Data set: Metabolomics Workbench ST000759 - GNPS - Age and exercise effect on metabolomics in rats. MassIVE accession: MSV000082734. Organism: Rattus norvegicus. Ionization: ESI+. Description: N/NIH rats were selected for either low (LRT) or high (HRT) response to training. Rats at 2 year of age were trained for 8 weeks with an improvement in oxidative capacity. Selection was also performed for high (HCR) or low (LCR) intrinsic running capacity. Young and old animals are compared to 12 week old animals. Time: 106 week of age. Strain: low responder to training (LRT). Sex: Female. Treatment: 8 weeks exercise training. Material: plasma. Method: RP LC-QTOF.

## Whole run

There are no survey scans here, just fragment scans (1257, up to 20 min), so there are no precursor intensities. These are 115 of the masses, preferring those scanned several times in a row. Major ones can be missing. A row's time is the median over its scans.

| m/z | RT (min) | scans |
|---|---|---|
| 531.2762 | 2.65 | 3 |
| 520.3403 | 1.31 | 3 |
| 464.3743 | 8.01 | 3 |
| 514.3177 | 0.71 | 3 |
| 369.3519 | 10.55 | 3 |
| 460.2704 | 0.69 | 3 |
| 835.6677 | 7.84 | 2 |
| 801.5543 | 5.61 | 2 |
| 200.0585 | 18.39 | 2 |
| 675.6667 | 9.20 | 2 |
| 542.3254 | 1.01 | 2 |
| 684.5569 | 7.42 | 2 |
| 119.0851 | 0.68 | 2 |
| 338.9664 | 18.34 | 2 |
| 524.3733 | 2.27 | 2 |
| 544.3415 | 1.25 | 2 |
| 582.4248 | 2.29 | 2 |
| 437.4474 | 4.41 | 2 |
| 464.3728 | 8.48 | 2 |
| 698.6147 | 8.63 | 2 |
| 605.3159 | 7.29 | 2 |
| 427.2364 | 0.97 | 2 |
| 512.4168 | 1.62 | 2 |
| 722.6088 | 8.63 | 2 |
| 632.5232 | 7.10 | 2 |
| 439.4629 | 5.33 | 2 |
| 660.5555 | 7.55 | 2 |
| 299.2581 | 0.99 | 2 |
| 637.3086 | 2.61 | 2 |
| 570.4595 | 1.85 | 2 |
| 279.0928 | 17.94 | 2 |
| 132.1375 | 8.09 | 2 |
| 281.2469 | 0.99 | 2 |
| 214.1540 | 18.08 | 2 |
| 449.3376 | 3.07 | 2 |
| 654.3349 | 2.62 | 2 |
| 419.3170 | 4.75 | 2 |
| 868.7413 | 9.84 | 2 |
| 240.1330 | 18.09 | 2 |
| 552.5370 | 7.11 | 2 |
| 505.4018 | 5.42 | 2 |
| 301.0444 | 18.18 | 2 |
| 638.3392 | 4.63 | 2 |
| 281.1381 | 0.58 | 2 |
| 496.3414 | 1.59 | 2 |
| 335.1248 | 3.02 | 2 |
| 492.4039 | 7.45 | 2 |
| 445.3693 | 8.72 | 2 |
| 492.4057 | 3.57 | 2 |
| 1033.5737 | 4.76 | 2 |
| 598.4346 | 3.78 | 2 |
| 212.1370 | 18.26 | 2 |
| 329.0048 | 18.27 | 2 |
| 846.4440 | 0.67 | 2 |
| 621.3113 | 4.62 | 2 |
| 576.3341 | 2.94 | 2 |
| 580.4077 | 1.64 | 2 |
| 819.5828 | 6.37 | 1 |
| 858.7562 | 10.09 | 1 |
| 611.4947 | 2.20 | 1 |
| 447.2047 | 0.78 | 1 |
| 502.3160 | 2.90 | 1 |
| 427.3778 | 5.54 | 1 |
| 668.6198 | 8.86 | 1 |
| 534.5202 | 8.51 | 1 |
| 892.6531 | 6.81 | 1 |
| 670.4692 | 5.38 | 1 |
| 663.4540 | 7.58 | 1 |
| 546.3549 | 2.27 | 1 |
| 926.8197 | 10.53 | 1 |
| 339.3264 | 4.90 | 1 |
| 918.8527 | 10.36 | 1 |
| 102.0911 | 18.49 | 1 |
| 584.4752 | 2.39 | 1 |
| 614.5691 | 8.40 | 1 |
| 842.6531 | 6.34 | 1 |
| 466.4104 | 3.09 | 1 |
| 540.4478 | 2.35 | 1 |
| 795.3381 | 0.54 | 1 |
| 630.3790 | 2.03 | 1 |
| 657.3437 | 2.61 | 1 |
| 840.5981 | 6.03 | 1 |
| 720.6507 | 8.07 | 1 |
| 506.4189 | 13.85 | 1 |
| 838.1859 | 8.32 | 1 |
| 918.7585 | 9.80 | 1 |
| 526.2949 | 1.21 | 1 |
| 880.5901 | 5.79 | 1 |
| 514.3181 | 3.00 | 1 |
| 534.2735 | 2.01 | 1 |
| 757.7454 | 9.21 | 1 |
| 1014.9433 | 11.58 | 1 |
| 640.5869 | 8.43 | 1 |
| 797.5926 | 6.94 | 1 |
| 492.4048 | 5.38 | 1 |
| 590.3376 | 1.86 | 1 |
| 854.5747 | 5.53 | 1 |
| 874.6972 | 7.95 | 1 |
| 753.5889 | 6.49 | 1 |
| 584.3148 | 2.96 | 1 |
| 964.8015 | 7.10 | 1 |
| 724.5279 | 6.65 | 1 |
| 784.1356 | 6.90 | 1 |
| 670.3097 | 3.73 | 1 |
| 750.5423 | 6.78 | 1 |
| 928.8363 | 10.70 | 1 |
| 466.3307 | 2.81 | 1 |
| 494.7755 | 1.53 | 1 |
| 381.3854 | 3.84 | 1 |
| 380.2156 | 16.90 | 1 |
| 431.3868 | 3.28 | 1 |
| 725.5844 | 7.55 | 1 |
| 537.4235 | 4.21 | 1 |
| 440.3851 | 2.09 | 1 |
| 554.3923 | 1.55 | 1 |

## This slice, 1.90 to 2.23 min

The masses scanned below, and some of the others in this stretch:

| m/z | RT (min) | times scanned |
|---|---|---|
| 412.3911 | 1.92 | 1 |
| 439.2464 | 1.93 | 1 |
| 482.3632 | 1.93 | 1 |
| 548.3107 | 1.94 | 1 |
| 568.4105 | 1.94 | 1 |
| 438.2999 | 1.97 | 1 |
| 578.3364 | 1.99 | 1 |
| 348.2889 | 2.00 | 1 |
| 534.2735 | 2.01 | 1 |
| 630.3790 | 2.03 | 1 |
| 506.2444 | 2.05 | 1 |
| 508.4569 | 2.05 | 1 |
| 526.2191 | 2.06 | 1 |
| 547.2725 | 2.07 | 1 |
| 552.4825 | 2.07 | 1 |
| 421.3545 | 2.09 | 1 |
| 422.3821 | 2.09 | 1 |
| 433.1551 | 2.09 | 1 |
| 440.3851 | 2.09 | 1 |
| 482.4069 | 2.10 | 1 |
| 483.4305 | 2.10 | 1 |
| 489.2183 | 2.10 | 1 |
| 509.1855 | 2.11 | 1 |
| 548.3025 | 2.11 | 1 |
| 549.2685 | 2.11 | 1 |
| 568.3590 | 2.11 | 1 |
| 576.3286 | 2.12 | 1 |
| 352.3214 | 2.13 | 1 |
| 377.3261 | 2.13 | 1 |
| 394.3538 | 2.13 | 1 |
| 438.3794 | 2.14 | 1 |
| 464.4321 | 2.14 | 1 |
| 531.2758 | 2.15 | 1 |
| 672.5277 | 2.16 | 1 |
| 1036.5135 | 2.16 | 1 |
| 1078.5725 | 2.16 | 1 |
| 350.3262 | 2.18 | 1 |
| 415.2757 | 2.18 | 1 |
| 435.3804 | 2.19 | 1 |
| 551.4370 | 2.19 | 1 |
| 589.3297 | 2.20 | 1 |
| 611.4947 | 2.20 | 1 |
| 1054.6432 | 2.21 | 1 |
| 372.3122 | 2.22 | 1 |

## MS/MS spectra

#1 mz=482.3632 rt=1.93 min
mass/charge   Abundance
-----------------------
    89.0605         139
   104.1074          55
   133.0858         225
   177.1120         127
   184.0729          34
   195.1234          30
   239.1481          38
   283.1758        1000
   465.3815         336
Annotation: Ion formula probably C24H53NO6P+.

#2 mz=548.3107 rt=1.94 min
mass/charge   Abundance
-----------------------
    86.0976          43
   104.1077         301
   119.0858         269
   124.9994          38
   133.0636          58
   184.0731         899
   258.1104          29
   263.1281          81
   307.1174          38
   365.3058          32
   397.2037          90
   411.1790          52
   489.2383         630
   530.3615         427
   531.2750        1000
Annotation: Precursor loses C3H9N to 489.2383. Fragments with one fitting formula: 119.0858 C9H11+, 104.1077 C5H14NO+. No formula scored well. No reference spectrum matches.

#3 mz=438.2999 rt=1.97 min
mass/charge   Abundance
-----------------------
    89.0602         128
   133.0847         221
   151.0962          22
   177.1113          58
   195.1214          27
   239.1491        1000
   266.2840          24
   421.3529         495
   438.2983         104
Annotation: Ion formula probably C21H45NO6P+.

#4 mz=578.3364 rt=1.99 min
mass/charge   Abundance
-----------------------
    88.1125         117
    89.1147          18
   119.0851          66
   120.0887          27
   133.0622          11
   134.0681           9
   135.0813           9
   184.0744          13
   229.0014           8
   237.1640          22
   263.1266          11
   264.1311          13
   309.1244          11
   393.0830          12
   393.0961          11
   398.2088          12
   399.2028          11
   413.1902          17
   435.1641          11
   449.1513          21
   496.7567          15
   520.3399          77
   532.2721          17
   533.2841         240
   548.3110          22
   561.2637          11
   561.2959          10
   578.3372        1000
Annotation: Fragments with one fitting formula: 119.0851 C9H11+, 88.1125 C5H14N+. No formula scored well. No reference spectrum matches.

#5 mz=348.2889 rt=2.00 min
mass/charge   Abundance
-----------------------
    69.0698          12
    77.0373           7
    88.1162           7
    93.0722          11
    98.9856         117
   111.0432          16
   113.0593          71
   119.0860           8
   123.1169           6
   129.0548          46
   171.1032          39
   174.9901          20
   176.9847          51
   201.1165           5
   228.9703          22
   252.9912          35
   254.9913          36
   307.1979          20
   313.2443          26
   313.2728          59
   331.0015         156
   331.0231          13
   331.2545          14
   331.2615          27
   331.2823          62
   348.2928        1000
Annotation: Ion formula probably C22H38NO2+. A better scan would help confirm this.

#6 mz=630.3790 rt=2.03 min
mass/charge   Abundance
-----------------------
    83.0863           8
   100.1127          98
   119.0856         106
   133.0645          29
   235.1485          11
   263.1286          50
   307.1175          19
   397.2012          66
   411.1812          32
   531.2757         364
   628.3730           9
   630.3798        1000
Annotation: Fragments with one fitting formula: 119.0856 C9H11+, 100.1127 C6H14N+. Ranked ion formulas (unconfirmed): C32H57NO9P+, score 0.14; C39H52NO6+, score 0.09. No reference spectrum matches.

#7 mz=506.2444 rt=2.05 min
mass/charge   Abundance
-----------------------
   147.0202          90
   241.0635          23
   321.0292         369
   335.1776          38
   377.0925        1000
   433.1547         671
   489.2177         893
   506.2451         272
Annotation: Likely formula C23H38O7P2 ([M+NH4]+, ion C23H42NO7P2+).
Ranked candidates for C23H38O7P2 [M+NH4]+: 0.18 CC(C)(C)c1cc(C(C)(C)C)c(OP2OCC3(CO2)COP(=O)(O)OC3)c(C(C)(C)C)c1 (in silico); 0.82 none of these
Fragment ions: 147.0202 C5H8O3P+; 321.0292 C11H15O7P2+ (loss of C12H27N); 377.0925 C15H23O7P2+ (loss of C8H19N); 433.1547 C19H31O7P2+ (loss of C4H11N); 489.2177 C23H39O7P2+ (loss of NH3); 506.2451 C23H42NO7P2+ (precursor)

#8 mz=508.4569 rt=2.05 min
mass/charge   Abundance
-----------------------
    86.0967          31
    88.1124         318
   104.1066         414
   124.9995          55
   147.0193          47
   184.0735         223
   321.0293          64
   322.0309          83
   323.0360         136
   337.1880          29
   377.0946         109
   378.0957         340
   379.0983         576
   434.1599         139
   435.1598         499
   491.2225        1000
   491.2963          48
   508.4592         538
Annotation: Ion formula probably C28H62NO6+. This spectrum alone may not be enough to confirm it.

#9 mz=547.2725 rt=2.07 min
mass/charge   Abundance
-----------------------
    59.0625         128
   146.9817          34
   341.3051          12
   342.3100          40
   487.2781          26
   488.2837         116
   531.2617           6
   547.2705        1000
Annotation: Ion formula probably C25H45N2O7P2+. This ion alone may not settle the call.

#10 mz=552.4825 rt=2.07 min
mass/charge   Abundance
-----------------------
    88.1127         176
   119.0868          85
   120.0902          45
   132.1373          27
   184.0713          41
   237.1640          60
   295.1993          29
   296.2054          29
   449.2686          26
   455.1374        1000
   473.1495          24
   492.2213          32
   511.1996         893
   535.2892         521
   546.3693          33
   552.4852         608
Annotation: Fragments with one fitting formula: 119.0868 C9H11+, 88.1127 C5H14N+. No formula scored well. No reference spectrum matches.

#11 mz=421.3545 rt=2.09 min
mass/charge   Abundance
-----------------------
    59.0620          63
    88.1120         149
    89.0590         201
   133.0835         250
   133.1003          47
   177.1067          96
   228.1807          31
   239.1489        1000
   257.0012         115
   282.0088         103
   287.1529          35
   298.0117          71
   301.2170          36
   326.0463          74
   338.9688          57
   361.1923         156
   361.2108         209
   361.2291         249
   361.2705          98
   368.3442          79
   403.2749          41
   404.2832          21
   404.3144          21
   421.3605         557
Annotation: Fragments with one fitting formula: 89.0590 C4H9O2+, 88.1120 C5H14N+. No formula scored well. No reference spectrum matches.

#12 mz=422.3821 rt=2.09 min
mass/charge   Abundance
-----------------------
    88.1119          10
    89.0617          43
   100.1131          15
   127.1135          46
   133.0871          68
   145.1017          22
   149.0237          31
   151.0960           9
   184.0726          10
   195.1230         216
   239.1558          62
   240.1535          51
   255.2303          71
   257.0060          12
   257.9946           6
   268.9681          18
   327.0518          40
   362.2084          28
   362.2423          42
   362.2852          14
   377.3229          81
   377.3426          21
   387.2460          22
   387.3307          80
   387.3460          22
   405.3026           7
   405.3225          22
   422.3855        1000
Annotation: Precursor loses H2O + NH3 to 387.3460, C2H7N to 377.3229. Fragments with one fitting formula: 145.1017 C11H13+, 133.0871 C6H13O3+, 100.1131 C6H14N+. No formula scored well. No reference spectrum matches.

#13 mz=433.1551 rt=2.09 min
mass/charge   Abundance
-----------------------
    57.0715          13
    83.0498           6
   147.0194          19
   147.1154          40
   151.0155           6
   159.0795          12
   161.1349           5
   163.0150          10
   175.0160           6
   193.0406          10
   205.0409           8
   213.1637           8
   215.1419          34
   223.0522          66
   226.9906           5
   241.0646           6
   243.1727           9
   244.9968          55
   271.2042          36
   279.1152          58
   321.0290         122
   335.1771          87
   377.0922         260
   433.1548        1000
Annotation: Precursor loses C4H8 to 377.0922, H3PO4 to 335.1771. Ranked ion formulas (unconfirmed): C24H27NaO4P+, score 0.10. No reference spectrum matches.

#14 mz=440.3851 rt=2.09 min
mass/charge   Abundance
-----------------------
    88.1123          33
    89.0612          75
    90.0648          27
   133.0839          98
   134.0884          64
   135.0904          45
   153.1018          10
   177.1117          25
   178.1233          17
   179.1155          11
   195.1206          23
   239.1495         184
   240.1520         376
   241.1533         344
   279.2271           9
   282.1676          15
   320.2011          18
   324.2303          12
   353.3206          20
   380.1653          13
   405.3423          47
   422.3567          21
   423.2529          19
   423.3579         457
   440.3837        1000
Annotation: Precursor loses NH3 to 423.3579. Fragments with one fitting formula: 88.1123 C5H14N+. No formula scored well. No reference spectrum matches.

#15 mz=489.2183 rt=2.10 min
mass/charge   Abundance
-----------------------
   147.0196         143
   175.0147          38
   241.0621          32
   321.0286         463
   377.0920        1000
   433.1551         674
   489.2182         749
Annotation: Elutes with scan 7, and together they fit one molecule, C23H38O7P2, as [M+NH4]+ there and [M+H]+ here. That would make the ion C23H39O7P2+.
Fragment ions: 321.0286 C11H15O7P2+ (loss of C12H24); 377.0920 C15H23O7P2+ (loss of C8H16); 433.1551 C19H31O7P2+ (loss of C4H8); 489.2182 C23H39O7P2+ (precursor)

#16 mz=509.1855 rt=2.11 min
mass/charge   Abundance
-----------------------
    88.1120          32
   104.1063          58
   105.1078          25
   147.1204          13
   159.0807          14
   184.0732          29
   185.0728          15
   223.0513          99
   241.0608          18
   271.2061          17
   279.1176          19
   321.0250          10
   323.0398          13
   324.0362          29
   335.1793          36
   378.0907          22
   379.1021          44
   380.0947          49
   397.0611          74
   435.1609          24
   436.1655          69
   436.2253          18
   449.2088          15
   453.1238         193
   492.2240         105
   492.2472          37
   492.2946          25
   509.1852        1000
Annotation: Precursor loses C4H8 to 453.1238. Fragments with one fitting formula: 104.1063 C5H14NO+, 88.1120 C5H14N+. No formula scored well. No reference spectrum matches.

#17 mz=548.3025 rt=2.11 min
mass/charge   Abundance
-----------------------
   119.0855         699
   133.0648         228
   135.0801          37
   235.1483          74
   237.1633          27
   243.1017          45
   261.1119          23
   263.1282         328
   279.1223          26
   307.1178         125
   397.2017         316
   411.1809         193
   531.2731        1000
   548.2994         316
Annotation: Likely formula C33H38O6 ([M+NH4]+, ion C33H42NO6+).
Fragment ions: 119.0855 C9H11+; 133.0648 C9H9O+; 235.1483 C18H19+; 243.1017 C15H15O3+; 263.1282 C15H19O4+; 307.1178 C16H19O6+; 397.2017 C24H29O5+ (loss of C9H13NO); 411.1809 C24H27O6+ (loss of C9H15N); 531.2731 C33H39O6+ (loss of NH3); 548.2994 C33H42NO6+ (precursor)

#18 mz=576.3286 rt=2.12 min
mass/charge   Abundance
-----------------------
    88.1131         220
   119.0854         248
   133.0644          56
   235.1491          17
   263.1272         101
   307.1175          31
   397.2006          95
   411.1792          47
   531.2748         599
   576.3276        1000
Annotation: Fragments with one fitting formula: 119.0854 C9H11+, 88.1131 C5H14N+. Ranked ion formulas (unconfirmed): C28H51NO9P+, score 0.10. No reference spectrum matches.

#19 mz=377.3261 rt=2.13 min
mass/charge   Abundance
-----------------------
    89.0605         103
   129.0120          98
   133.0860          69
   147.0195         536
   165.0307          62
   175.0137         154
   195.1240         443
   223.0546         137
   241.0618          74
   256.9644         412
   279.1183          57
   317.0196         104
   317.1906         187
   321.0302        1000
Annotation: Ion formula probably C21H45O5+.

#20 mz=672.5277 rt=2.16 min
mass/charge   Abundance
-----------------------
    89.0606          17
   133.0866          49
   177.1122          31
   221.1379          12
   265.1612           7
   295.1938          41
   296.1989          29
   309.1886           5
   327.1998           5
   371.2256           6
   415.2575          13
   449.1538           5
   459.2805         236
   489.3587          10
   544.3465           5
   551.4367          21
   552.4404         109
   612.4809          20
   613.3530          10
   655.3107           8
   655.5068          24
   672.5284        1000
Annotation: Likely formula C34H70O11 ([M+NH4]+, ion C34H74NO11+). Class: Organooxygen compounds.
Ranked candidates for C34H70O11 [M+NH4]+: 0.35 CCCCCCCCCCCCCCOCCOCCOCCOCCOCCOCCOCCOCCOCCOCCO; 0.05 CCCCCCCCCCCCC(C)OCCOCCOCCOCCOCCOCCOCCOCCOCCOCCO (in silico); 0.60 none of these
Fragment ions: 89.0606 C4H9O2+; 133.0866 C6H13O3+; 177.1122 C8H17O4+; 221.1379 C10H21O5+; 295.1938 C20H25NO+•; 296.1989 C17H28O4+•; 459.2805 C20H43O11+; 552.4404 C33H60O6+•; 672.5284 C34H74NO11+ (precursor)

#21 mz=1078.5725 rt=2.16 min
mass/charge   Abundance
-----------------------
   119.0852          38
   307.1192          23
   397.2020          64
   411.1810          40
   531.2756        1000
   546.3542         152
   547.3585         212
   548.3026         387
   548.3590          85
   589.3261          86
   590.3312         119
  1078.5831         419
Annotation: Comes out with scan 17, and the two masses fit one molecule, C33H38O6, as [M+NH4]+ there and [2M+NH4]+ here. That would make the ion C66H80NO12+.

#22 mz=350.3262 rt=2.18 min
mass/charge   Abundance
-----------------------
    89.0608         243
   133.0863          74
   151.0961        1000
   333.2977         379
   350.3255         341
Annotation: Tentatively 2-[2-(2-tridecoxyethoxy)ethoxy]ethanol, CCCCCCCCCCCCCOCCOCCOCCO or a related isomer (C19H40O4, [M+NH4]+).
Fragment ions: 151.0961 C6H15O4+ (loss of C13H29N); 350.3255 C19H44NO4+ (precursor)

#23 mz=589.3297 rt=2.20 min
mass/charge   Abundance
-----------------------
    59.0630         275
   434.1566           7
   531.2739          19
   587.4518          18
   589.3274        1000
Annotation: Ion formula probably C35H45N2O6+. This ion alone may not settle the call.

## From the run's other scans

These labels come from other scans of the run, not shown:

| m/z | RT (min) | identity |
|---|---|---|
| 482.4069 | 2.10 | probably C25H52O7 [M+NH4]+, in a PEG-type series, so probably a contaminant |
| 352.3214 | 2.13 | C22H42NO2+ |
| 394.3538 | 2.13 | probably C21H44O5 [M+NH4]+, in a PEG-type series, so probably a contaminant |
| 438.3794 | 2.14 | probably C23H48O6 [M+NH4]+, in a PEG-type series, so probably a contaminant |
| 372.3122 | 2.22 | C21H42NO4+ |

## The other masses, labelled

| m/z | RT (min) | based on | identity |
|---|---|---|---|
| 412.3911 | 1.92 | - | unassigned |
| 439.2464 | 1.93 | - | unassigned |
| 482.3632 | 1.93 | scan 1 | tentatively C24H53NO6P+ |
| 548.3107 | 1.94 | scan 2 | unassigned |
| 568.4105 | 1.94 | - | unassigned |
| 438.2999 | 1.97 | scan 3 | tentatively C21H45NO6P+ |
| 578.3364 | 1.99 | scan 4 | unassigned |
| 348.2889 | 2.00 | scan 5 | tentatively C22H38NO2+ |
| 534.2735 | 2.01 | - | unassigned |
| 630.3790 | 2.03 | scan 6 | unassigned |
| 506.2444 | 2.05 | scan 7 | probably C23H38O7P2 [M+NH4]+ |
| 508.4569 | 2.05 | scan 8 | tentatively C28H62NO6+ |
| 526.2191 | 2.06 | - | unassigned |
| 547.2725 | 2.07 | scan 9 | tentatively C25H45N2O7P2+ |
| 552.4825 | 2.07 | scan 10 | unassigned |
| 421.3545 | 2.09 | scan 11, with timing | probably [M+H]+ of the molecule that gives 438.3794 (C23H48O6), in a PEG-type series, so probably a contaminant |
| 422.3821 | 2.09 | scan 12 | unassigned |
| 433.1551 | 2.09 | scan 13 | unassigned |
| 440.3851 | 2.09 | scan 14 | unassigned |
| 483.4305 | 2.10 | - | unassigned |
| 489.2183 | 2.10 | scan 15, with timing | probably [M+H]+ of the molecule that gives 506.2444 (C23H38O7P2) |
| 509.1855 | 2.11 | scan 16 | unassigned |
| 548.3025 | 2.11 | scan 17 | probably C33H38O6 [M+NH4]+ |
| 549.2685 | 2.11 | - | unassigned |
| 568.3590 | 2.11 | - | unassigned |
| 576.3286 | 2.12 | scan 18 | unassigned |
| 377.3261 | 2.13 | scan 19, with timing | probably [M+H]+ of the molecule that gives 394.3538 (C21H44O5), in a PEG-type series, so probably a contaminant |
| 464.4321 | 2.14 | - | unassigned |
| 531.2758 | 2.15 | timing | probably [M+H]+ of the molecule that gives 548.3025 (C33H38O6) |
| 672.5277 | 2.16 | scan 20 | probably C34H70O11 [M+NH4]+ |
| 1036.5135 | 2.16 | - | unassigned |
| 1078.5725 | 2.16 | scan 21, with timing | probably [2M+NH4]+ of the molecule that gives 548.3025 (C33H38O6) |
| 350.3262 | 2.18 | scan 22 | tentatively 2-[2-(2-tridecoxyethoxy)ethoxy]ethanol or an isomer, C19H40O4 [M+NH4]+, usually a lab contaminant |
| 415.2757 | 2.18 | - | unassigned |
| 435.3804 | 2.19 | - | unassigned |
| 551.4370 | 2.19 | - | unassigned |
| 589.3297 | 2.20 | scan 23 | tentatively C35H45N2O6+ |
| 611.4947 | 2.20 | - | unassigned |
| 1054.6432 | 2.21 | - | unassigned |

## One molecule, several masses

- At 2.05 min, 2 masses probably come from one molecule, C23H38O7P2: 506.2444 [M+NH4]+ and 489.2183 [M+H]+.
- At 2.11 min, 3 masses probably come from one molecule, C33H38O6: 548.3025 [M+NH4]+, 531.2758 [M+H]+ and 1078.5725 [2M+NH4]+.
- At 2.13 min, 2 masses probably come from one molecule, C21H44O5, in a PEG-type series, so probably a contaminant: 394.3538 [M+NH4]+ and 377.3261 [M+H]+.
- At 2.14 min, 2 masses probably come from one molecule, C23H48O6, in a PEG-type series, so probably a contaminant: 438.3794 [M+NH4]+ and 421.3545 [M+H]+.